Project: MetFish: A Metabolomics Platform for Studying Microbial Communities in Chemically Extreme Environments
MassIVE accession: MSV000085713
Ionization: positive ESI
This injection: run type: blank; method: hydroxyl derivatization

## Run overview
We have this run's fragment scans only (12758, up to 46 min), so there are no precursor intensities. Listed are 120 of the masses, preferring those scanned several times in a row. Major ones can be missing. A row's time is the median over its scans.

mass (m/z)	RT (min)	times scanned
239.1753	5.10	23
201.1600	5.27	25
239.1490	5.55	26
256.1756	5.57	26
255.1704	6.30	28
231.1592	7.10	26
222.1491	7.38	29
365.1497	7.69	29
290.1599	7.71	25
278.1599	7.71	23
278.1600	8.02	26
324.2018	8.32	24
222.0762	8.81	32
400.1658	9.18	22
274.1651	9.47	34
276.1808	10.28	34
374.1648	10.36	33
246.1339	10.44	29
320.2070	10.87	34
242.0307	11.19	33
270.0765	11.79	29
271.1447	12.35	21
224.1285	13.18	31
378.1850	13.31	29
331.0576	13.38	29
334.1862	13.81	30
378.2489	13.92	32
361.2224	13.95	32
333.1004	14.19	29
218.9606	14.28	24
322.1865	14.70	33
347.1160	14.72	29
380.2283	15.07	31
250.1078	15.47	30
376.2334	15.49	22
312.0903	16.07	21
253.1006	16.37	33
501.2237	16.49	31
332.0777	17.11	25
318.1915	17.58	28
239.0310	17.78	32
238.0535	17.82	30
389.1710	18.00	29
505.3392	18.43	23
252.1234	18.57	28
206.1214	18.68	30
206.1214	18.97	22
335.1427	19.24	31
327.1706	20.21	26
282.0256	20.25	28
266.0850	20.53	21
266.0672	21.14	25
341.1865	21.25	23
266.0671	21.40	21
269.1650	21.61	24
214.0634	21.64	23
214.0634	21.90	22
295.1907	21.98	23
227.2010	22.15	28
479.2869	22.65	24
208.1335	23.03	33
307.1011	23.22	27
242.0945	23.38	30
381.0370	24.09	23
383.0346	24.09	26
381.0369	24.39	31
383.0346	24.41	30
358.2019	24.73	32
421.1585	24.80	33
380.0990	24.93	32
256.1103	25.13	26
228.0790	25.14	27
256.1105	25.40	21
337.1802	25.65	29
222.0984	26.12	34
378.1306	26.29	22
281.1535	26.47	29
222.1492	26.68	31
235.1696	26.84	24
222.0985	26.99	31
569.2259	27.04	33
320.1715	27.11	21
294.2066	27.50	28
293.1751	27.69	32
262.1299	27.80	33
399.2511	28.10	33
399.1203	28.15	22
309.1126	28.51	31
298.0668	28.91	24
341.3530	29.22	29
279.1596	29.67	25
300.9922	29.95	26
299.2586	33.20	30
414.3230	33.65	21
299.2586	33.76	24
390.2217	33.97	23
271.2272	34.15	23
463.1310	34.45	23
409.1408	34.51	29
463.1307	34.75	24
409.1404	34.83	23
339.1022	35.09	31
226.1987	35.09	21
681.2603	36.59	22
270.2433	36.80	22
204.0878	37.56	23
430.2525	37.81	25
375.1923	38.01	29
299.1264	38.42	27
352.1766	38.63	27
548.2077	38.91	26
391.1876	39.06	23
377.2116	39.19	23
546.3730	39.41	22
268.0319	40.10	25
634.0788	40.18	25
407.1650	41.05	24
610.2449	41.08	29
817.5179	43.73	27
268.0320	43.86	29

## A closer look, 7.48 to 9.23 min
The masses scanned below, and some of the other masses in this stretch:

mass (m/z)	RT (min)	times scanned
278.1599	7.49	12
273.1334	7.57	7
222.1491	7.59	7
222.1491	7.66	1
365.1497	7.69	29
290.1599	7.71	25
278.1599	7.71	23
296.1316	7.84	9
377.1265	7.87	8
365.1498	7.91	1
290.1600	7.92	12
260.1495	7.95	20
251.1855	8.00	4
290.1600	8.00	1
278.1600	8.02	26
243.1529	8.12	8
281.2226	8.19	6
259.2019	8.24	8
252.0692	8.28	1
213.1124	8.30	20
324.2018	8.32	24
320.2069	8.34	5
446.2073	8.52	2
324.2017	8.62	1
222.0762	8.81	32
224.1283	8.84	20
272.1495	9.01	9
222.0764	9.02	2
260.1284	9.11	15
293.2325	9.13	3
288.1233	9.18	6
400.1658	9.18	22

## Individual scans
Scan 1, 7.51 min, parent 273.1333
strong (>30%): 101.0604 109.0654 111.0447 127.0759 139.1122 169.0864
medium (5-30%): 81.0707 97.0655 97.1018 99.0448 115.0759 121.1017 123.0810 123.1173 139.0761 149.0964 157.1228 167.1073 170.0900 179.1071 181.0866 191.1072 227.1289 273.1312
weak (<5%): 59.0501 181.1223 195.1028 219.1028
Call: Assigned product ions: 169.0864 C9H13O3+, 109.0654 C7H9O+, 101.0604 C5H9O2+. C13H21O6+; most likely C13H20O6 as [M+H]+. No structure assigned.

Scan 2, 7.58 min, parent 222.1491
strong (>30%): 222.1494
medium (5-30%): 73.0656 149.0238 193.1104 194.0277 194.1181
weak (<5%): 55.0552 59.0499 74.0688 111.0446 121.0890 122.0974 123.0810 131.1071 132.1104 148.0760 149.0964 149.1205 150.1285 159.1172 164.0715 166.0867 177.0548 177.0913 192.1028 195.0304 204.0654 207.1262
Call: Precursor loses C2H4 to 194.1181. Best ion formula, uncertain: C13H20NO2+. The call may need more than this one scan.

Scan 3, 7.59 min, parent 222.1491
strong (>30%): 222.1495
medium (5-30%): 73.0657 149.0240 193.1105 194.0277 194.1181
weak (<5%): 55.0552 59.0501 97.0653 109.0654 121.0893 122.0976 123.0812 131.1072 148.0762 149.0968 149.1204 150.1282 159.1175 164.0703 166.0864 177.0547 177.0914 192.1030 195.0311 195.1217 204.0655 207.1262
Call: Precursor loses C2H4 to 194.1181. Best ion formula, uncertain: C13H20NO2+. The call may need more than this one scan.

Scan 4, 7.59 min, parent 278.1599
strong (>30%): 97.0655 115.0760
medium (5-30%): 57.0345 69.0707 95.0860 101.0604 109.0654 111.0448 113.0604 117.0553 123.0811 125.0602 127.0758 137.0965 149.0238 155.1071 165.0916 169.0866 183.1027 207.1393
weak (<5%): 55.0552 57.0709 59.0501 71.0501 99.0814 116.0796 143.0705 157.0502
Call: Assigned ions: 149.0238 C8H5O3+, 115.0760 C6H11O2+, 97.0655 C6H9O+. C12H24NO6+; most likely C12H20O6 as [M+NH4]+. No structure assigned.

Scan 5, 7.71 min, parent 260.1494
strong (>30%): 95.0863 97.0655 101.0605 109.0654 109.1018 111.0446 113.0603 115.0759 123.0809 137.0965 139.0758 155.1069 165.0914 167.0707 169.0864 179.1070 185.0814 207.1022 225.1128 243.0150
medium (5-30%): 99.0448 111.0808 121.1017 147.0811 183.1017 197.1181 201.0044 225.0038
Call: The ion is C12H22NO5+.

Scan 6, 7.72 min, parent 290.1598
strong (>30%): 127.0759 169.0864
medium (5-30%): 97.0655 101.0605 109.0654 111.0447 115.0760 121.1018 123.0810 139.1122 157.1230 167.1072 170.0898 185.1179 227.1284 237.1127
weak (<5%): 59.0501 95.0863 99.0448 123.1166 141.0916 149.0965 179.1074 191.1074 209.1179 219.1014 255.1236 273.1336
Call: Fragments: 227.1284 C12H19O4+, 169.0864 C9H13O3+, 167.1072 C10H15O2+, 127.0759 C7H11O2+, 123.0810 C8H11O+, 101.0605 C5H9O2+. The ion is C13H24NO6+.

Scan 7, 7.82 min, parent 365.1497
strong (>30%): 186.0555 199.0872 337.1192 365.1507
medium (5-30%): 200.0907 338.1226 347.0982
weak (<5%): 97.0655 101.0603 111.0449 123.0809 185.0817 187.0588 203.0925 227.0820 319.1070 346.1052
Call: Assigned product ions: 337.1192 C19H17N2O4+, 199.0872 C12H11N2O+, 186.0555 C11H8NO2+. C21H21N2O4+; most likely C21H20N2O4 as [M+H]+. No structure assigned. Class: Benzene and substituted derivatives.

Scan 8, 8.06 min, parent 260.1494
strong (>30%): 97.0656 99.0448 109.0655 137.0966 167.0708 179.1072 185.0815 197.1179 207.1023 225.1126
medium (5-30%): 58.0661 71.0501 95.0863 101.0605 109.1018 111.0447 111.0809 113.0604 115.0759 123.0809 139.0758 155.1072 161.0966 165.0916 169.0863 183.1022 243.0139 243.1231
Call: The ion is C12H22NO5+.

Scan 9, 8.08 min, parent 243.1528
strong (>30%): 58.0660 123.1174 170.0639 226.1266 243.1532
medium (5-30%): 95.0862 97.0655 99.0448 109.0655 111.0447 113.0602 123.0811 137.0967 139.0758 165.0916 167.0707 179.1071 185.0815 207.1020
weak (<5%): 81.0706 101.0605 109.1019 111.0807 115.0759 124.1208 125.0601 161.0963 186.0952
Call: Fragment formulas: 226.1266 C12H20NOS+, 170.0639 C8H12NOS+, 137.0967 C9H13O+, 123.1174 C9H15+, 97.0655 C6H9O+, 58.0660 C3H8N+. C12H23N2OS+; most likely C12H22N2OS as [M+H]+. No structure assigned.

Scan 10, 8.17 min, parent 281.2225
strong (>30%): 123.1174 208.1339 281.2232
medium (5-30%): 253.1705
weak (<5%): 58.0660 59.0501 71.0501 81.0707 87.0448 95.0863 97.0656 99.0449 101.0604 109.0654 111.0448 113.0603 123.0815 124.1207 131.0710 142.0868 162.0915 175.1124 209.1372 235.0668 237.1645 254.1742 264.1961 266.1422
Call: The ion is C16H29N2O2+.
Possible structures for C16H28N2O2 [M+H]+ (probability):
- CC(C)C1CC(=O)N(C2CC(C)(C)NC(C)(C)C2)C1=O 13%
- CCCC1CC(=O)N(C2CC(C)(C)NC(C)(C)C2)C1=O 8%
- something else 79%

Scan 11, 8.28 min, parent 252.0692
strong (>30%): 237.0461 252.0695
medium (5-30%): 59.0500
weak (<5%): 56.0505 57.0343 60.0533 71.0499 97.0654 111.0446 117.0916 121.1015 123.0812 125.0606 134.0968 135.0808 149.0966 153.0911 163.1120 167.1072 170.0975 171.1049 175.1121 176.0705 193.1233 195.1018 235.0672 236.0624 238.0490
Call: C12H14NO3S+; most likely C12H13NO3S as [M+H]+. No structure assigned.
Possible structures for C12H13NO3S [M+H]+ (probability):
- Dansyl acid, CN(C)c1cccc2c(S(=O)(=O)O)cccc12 30%
- 5-(dimethylamino)-2-naphthalenesulfonic acid, CN(C)c1cccc2cc(S(=O)(=O)O)ccc12 3%
- something else 67%

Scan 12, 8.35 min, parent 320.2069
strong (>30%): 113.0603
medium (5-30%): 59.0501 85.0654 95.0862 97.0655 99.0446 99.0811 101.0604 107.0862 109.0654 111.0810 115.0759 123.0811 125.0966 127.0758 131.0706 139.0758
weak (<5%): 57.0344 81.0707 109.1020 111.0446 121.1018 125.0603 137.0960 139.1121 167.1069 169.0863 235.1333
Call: C15H30NO6+; most likely C15H26O6 as [M+NH4]+. No structure assigned.
Possible structures for C15H26O6 [M+NH4]+ (probability):
- CC1(C)OCC(C2OC(C)(C)OC2C2COC(C)(C)O2)O1 21%
- something else 79%

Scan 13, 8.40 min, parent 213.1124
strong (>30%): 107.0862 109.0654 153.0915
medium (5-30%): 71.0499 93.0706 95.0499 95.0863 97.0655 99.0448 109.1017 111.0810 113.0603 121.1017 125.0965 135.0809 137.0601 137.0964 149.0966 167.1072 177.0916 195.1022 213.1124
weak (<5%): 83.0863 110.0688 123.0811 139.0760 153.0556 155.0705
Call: C11H17O4+; most likely C11H16O4 as [M+H]+. No structure assigned.

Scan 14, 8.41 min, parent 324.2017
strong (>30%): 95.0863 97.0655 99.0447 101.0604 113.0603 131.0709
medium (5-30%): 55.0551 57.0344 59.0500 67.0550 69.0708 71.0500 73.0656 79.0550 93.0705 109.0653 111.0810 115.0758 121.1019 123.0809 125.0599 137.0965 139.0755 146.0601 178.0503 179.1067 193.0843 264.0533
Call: Peaks explained: 113.0603 C6H9O2+, 101.0604 C5H9O2+, 97.0655 C6H9O+. C14H30NO7+; most likely C14H26O7 as [M+NH4]+. No structure assigned.

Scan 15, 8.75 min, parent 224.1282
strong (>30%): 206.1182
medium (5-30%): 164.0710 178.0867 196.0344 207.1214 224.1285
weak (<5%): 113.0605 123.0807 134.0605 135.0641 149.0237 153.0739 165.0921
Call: The ion is C12H18NO3+.

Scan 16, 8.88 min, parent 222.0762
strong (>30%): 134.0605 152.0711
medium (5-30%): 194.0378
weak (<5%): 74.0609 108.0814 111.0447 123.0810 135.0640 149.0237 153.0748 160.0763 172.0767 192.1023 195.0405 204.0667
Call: C11H12NO4+; most likely C11H11NO4 as [M+H]+. No structure assigned. Class: Benzene and substituted derivatives.

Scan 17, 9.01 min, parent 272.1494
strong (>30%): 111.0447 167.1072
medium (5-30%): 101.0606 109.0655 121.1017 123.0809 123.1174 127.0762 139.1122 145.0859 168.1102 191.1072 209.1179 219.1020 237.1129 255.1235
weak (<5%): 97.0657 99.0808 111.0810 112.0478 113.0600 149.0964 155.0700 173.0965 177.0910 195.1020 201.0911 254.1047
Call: Fragment formulas: 209.1179 C12H17O3+, 167.1072 C10H15O2+, 111.0447 C6H7O2+. C13H22NO5+; most likely C13H18O5 as [M+NH4]+. No structure assigned.

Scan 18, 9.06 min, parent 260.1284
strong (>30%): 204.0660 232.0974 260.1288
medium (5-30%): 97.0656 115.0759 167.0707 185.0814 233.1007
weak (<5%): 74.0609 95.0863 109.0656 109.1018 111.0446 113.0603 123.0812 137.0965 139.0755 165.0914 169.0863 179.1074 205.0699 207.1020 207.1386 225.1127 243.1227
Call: C15H18NO3+; most likely C15H17NO3 as [M+H]+. No structure assigned.

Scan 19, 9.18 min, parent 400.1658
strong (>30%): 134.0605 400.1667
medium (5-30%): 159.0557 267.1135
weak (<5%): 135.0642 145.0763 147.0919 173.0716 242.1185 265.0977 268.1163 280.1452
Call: Peaks explained: 267.1135 C16H15N2O2+, 265.0977 C16H13N2O2+, 242.1185 C15H16NO2+, 159.0557 C9H7N2O+, 147.0919 C9H11N2+, 134.0605 C8H8NO+. C24H22N3O3+; most likely C24H21N3O3 as [M+H]+. No structure assigned.

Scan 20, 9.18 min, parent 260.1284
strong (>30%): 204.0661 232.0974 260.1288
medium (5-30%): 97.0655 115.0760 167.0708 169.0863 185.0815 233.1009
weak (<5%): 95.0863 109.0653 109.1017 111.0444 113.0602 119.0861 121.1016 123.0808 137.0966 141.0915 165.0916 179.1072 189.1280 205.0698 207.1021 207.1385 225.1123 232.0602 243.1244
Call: C15H18NO3+; most likely C15H17NO3 as [M+H]+. No structure assigned. Class: Quinolines and derivatives.

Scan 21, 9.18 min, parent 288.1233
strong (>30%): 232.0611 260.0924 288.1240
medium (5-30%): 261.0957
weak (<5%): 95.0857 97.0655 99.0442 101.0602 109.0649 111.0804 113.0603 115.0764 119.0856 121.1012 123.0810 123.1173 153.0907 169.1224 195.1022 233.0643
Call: Assigned ions: 260.0924 C14H14NO4+, 232.0611 C12H10NO4+, 113.0603 C6H9O2+. Ion C16H18NO4+; neutral C16H17NO4, RDBE 9; structure open.

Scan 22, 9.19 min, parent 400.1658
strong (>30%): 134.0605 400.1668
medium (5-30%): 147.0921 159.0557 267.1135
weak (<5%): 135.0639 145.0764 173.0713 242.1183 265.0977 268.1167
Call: Assigned ions: 267.1135 C16H15N2O2+, 134.0605 C8H8NO+. C24H22N3O3+; most likely C24H21N3O3 as [M+H]+. No structure assigned.

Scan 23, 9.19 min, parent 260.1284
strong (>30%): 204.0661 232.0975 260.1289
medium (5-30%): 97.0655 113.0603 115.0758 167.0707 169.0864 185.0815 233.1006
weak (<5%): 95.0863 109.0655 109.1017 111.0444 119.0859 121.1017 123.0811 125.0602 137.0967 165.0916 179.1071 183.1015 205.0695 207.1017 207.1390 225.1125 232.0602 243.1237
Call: C15H18NO3+; most likely C15H17NO3 as [M+H]+. No structure assigned. Class: Quinolines and derivatives.

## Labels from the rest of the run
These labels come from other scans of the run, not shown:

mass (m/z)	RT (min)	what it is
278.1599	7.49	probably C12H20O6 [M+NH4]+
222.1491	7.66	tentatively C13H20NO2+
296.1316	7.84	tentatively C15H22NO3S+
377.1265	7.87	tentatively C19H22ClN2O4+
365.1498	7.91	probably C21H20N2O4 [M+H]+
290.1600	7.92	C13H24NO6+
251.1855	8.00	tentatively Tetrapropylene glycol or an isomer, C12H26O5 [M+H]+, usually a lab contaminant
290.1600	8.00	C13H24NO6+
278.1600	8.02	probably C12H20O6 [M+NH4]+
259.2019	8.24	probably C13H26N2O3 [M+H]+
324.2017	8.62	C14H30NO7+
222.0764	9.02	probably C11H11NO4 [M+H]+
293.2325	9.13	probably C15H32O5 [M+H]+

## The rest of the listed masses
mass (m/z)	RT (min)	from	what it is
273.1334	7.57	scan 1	probably C13H20O6 [M+H]+
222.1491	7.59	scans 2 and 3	tentatively C13H20NO2+
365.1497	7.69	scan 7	probably C21H20N2O4 [M+H]+
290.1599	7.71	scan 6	C13H24NO6+
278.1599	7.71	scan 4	probably C12H20O6 [M+NH4]+
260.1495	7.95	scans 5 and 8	C12H22NO5+
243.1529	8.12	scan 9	probably C12H22N2OS [M+H]+
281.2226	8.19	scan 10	C16H29N2O2+
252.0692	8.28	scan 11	probably C12H13NO3S [M+H]+
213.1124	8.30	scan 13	probably C11H16O4 [M+H]+
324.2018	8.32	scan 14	probably C14H26O7 [M+NH4]+
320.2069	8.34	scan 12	probably C15H26O6 [M+NH4]+
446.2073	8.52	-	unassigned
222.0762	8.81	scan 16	probably C11H11NO4 [M+H]+
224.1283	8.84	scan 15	C12H18NO3+
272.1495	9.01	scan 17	probably C13H18O5 [M+NH4]+
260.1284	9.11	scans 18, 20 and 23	probably C15H17NO3 [M+H]+
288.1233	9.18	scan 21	C16H18NO4+
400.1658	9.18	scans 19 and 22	probably C24H21N3O3 [M+H]+